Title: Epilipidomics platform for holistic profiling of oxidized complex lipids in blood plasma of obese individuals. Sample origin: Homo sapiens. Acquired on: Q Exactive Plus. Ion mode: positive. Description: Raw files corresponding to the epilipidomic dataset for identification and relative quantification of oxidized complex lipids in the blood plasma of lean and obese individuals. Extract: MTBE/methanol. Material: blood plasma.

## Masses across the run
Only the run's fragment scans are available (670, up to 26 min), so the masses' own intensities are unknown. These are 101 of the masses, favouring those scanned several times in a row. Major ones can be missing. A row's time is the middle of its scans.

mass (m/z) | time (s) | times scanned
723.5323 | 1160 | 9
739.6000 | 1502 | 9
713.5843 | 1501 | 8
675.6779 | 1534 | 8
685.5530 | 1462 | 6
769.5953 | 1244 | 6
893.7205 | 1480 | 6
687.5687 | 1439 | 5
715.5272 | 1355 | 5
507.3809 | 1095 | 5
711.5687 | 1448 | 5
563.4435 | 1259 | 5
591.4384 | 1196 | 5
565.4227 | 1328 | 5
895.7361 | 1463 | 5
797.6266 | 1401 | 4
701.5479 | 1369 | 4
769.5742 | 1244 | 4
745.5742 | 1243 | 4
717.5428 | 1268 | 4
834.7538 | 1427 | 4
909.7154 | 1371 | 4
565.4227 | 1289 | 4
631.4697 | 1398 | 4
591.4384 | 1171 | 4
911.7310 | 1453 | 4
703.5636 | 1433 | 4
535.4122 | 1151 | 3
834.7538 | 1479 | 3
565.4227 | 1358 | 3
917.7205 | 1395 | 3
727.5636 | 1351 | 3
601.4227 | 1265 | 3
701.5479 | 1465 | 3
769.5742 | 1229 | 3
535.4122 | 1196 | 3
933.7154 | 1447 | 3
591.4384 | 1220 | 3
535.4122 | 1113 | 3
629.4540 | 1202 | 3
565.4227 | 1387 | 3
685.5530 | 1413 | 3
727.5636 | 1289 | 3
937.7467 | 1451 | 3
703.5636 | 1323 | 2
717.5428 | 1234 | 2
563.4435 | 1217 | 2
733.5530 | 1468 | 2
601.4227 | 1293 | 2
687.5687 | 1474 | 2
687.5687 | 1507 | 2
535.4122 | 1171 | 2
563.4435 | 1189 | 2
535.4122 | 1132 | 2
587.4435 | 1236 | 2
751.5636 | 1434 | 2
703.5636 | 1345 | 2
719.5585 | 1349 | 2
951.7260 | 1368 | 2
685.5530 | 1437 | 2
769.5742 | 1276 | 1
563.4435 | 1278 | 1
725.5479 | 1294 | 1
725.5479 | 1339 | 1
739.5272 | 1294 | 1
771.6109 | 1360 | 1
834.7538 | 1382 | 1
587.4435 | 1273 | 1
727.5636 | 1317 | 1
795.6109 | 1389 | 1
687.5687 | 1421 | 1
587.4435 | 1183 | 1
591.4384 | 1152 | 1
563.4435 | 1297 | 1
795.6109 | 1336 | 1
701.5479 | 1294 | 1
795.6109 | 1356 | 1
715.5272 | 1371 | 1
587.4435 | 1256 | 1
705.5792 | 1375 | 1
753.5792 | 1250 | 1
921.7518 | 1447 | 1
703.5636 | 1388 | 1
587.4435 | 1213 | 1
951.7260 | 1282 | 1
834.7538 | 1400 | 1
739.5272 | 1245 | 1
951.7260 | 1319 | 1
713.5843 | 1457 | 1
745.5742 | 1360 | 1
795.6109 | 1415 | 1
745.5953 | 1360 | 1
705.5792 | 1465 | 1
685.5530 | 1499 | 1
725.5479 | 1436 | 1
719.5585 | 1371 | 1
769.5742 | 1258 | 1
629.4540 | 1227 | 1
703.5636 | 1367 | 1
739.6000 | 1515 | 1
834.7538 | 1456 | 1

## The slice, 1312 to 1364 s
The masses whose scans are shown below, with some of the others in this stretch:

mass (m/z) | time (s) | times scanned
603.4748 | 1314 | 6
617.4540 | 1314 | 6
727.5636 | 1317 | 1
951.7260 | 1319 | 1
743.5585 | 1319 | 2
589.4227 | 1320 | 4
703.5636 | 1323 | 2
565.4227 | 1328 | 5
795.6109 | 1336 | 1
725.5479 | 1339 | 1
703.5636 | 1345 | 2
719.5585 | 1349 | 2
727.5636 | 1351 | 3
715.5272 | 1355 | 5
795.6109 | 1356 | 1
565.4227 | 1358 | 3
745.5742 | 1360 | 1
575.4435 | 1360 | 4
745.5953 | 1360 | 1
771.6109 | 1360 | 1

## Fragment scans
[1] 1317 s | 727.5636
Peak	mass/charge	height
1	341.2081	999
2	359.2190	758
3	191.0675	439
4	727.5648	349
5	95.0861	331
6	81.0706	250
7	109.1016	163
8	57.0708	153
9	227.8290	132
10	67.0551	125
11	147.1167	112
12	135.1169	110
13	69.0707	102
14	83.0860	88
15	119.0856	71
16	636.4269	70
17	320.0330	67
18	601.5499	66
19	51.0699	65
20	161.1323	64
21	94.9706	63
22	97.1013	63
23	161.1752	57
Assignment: Tentative composition C47H76NaO4+.

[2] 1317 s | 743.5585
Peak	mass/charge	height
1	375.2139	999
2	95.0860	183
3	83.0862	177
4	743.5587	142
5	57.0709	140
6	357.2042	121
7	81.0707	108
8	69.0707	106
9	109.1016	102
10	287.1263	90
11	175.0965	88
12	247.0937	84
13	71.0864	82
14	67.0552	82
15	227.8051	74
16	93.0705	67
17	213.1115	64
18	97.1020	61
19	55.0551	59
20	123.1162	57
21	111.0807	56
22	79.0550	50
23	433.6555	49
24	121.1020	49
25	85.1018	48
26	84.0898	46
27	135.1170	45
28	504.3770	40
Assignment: Small ions: 111.0807 C7H11O+, 109.1016 C8H13+, 97.1020 C7H13+, 95.0860 C7H11+, 93.0705 C7H9+, 83.0862 C6H11+, 81.0707 C6H9+, 79.0550 C6H7+. Formula: undetermined. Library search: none.

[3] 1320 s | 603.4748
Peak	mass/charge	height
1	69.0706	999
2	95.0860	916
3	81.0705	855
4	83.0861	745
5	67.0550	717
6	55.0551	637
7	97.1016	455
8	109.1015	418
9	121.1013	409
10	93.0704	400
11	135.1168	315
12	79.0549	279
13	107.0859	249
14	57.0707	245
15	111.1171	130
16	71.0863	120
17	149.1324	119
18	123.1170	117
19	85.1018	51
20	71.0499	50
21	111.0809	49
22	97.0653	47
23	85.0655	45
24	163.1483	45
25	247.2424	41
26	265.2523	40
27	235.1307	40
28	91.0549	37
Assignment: Small ions: 123.1170 C9H15+, 121.1013 C9H13+, 111.1171 C8H15+, 109.1015 C8H13+, 107.0859 C8H11+, 97.1016 C7H13+, 95.0860 C7H11+, 93.0704 C7H9+, 85.1018 C6H13+, 83.0861 C6H11+, 81.0705 C6H9+, 79.0549 C6H7+, 71.0863 C5H11+, 69.0706 C5H9+. Formula: undetermined. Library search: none.

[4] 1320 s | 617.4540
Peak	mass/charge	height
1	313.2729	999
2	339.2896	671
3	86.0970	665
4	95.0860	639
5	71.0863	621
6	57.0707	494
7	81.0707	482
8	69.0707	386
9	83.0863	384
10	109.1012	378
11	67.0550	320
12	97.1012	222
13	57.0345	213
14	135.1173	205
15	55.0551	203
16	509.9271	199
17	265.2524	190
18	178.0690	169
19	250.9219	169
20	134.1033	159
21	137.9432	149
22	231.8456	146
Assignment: Small ions: 135.1173 C10H15+, 109.1012 C8H13+, 97.1012 C7H13+, 95.0860 C7H11+, 86.0970 C5H12N+, 83.0863 C6H11+, 71.0863 C5H11+. Commonly read as 86.0970 (leucine or isoleucine immonium), though other structures fit. Formula: undetermined. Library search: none.

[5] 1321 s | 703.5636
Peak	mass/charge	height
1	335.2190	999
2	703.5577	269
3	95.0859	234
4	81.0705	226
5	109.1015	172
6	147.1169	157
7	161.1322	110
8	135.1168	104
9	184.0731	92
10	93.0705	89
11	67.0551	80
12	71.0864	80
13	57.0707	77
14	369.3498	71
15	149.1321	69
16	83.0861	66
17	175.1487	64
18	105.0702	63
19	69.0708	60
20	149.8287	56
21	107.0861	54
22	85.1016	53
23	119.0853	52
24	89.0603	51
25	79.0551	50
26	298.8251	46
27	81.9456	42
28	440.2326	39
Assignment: Tentative composition C45H76NaO4+. Likely class: Steroids and steroid derivatives.
Annotated peaks:
- 175.1487 = C13H19+
- 161.1322 = C12H17+
- 149.1321 = C11H17+
- 147.1169 = C11H15+
- 135.1168 = C10H15+
- 119.0853 = C9H11+
- 109.1015 = C8H13+
- 107.0861 = C8H11+
- 105.0702 = C8H9+
- 95.0859 = C7H11+
- 93.0705 = C7H9+
- 85.1016 = C6H13+
- 83.0861 = C6H11+
- 81.0705 = C6H9+
- 79.0551 = C6H7+
- 71.0864 = C5H11+
- 69.0708 = C5H9+
- 67.0551 = C5H7+
- 57.0707 = C4H9+

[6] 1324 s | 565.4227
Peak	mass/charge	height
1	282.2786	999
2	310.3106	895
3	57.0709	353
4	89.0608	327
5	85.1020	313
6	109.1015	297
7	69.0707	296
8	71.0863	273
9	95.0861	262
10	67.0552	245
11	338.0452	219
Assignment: Small ions: 109.1015 C8H13+, 95.0861 C7H11+, 85.1020 C6H13+, 71.0863 C5H11+. Formula: undetermined. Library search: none.

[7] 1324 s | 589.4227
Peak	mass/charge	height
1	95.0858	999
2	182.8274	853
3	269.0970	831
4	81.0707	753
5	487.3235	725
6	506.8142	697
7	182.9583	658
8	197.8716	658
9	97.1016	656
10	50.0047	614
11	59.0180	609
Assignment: Tentative composition C32H62O7P+. A better scan would help confirm this.

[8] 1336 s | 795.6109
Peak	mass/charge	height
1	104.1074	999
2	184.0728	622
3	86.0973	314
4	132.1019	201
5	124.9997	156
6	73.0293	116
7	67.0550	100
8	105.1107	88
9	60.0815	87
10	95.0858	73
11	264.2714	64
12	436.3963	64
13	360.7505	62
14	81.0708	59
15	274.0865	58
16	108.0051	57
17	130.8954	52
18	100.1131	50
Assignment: Small ions: 104.1074 C5H14NO+, 95.0858 C7H11+. Commonly read as 104.1074 (choline), though other structures fit. Formula: undetermined. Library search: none.

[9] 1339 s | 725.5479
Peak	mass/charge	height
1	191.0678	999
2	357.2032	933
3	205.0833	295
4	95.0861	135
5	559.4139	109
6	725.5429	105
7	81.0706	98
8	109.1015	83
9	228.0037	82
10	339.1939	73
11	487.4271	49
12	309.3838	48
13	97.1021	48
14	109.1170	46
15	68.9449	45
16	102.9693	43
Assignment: Small ions: 109.1015 C8H13+, 95.0861 C7H11+, 81.0706 C6H9+. Formula: undetermined. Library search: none.

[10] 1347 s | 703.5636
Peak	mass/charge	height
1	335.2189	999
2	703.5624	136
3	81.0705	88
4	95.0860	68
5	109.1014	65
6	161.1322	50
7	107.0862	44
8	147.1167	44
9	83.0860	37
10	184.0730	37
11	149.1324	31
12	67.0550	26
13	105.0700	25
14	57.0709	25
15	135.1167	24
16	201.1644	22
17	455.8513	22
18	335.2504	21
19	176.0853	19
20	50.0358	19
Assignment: Tentative composition C45H76NaO4+.

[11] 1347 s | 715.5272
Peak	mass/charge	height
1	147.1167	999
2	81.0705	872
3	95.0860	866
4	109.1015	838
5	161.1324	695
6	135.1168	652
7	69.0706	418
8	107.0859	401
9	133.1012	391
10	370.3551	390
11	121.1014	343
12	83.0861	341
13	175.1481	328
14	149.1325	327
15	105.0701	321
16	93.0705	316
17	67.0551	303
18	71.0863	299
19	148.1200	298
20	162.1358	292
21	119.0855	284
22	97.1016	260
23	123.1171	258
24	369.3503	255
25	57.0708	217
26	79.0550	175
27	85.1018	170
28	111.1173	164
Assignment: Small ions: 123.1171 C9H15+, 121.1014 C9H13+, 111.1173 C8H15+, 109.1015 C8H13+, 107.0859 C8H11+, 105.0701 C8H9+, 97.1016 C7H13+, 95.0860 C7H11+, 93.0705 C7H9+, 85.1018 C6H13+, 83.0861 C6H11+, 81.0705 C6H9+, 79.0550 C6H7+, 71.0863 C5H11+, 69.0706 C5H9+. Formula: undetermined. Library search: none.

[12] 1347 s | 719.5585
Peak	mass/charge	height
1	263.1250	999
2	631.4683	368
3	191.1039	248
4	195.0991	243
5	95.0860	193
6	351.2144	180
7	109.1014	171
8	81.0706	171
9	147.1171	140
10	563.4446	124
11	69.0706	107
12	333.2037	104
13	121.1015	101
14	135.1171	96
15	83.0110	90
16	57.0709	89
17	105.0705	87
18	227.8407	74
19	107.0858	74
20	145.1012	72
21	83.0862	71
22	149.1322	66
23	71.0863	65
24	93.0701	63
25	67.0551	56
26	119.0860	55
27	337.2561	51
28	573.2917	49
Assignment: Tentative composition C45H76NaO5+.

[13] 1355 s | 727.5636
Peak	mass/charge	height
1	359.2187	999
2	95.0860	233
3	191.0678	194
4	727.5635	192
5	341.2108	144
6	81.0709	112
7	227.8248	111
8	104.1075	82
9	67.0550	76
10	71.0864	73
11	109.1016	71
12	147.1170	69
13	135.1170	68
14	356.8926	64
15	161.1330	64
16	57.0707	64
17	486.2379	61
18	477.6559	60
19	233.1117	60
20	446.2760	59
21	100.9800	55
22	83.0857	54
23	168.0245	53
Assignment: Tentative composition C47H76NaO4+.

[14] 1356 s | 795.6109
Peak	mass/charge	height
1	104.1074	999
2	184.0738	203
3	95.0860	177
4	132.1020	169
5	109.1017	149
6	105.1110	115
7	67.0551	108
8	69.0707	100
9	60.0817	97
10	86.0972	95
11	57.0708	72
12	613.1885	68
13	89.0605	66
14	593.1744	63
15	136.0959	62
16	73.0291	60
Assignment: Small ions: 109.1017 C8H13+, 104.1074 C5H14NO+, 95.0860 C7H11+, 89.0605 C4H9O2+, 86.0972 C5H12N+, 73.0291 C3H5O2+. Commonly read as 104.1074 (choline), though other structures fit. Formula: undetermined. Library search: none.

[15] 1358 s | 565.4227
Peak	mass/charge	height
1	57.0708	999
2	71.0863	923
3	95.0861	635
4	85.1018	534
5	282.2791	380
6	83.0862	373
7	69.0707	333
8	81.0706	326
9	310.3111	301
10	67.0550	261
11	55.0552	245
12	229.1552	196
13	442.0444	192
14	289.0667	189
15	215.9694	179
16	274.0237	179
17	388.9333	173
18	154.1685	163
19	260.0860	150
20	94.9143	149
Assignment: Small ions: 95.0861 C7H11+, 85.1018 C6H13+, 83.0862 C6H11+, 81.0706 C6H9+. Formula: undetermined. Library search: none.

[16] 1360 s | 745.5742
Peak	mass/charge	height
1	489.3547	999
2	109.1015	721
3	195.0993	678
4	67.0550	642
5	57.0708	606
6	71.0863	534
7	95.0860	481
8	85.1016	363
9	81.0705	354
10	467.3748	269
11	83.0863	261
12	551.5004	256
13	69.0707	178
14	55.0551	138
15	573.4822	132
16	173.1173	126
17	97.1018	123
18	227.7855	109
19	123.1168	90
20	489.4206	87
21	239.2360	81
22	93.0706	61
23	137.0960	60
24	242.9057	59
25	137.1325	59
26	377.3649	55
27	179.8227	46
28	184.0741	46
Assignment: Small ions: 109.1015 C8H13+, 97.1018 C7H13+, 95.0860 C7H11+, 93.0706 C7H9+, 85.1016 C6H13+, 83.0863 C6H11+, 81.0705 C6H9+. Formula: undetermined. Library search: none.

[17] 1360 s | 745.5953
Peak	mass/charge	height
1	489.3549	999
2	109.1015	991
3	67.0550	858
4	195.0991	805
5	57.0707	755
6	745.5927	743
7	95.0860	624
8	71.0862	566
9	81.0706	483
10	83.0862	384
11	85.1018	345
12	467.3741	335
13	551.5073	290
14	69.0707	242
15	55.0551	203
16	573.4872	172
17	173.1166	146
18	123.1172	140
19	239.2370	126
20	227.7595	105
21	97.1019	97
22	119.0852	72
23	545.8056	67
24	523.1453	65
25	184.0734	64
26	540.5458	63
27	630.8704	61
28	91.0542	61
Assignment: Small ions: 123.1172 C9H15+, 109.1015 C8H13+, 97.1019 C7H13+, 95.0860 C7H11+, 91.0542 C7H7+, 85.1018 C6H13+, 83.0862 C6H11+, 81.0706 C6H9+, 71.0862 C5H11+, 67.0550 C5H7+. Formula: undetermined. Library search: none.

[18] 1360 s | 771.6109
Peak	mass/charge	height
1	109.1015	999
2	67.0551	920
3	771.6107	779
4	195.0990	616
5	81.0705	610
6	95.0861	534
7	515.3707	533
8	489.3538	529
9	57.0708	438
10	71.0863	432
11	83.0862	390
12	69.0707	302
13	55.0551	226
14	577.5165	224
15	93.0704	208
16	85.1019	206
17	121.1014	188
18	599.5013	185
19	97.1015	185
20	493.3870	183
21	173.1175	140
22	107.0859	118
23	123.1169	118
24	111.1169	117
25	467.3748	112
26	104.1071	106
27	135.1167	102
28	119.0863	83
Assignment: Tentative composition C46H84NaO7+.
Annotated peaks:
- 771.6107 = precursor
- 493.3870 = C28H54NaO5+
- 467.3748 = C28H51O5+
- 195.0990 = C9H16NaO3+
- 173.1175 = C9H17O3+
- 135.1167 = C10H15+
- 123.1169 = C9H15+
- 121.1014 = C9H13+
- 119.0863 = C9H11+
- 111.1169 = C8H15+
- 109.1015 = C8H13+
- 107.0859 = C8H11+
- 97.1015 = C7H13+
- 95.0861 = C7H11+
- 93.0704 = C7H9+
- 85.1019 = C6H13+
- 83.0862 = C6H11+
- 81.0705 = C6H9+
- 71.0863 = C5H11+
- 69.0707 = C5H9+
- 67.0551 = C5H7+
- 57.0708 = C4H9+
- 55.0551 = C4H7+

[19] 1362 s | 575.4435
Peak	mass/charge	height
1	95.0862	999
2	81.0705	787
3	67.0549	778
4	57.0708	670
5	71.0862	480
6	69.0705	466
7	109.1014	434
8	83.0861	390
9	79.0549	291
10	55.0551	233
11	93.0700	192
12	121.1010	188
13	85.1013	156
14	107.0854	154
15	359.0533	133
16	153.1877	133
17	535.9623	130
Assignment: Formula candidates: C32H64O6P+, score 0.69. If right, neutral C32H63O6P, [M+H]+. If C32H64O6P+: fragments: 121.1010 C9H13+, 109.1014 C8H13+, 107.0854 C8H11+, 95.0862 C7H11+, 93.0700 C7H9+, 85.1013 C6H13+, 83.0861 C6H11+, 81.0705 C6H9+, 79.0549 C6H7+, 71.0862 C5H11+, 69.0705 C5H9+, 67.0549 C5H7+, 57.0708 C4H9+, 55.0551 C4H7+. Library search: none.

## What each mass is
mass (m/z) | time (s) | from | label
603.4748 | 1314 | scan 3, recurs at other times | unknown (perhaps background, or a peak's tail)
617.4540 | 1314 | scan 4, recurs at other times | unknown (perhaps background, or a peak's tail)
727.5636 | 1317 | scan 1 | tentatively C47H76NaO4+
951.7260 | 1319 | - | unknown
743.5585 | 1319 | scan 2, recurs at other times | unknown (perhaps background, or a peak's tail)
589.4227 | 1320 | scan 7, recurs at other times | tentatively C32H62O7P+ (perhaps background, or a peak's tail)
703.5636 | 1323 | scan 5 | tentatively C45H76NaO4+
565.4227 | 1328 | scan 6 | unknown
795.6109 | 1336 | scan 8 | unknown
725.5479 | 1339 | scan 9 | unknown
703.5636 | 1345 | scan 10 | tentatively C45H76NaO4+
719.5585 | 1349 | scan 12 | tentatively C45H76NaO5+
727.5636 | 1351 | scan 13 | tentatively C47H76NaO4+
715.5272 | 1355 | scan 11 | unknown
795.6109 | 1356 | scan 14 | unknown
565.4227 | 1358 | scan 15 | unknown
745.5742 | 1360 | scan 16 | unknown
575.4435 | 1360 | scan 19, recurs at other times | unknown (perhaps background, or a peak's tail)
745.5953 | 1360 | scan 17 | unknown
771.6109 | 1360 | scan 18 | tentatively C46H84NaO7+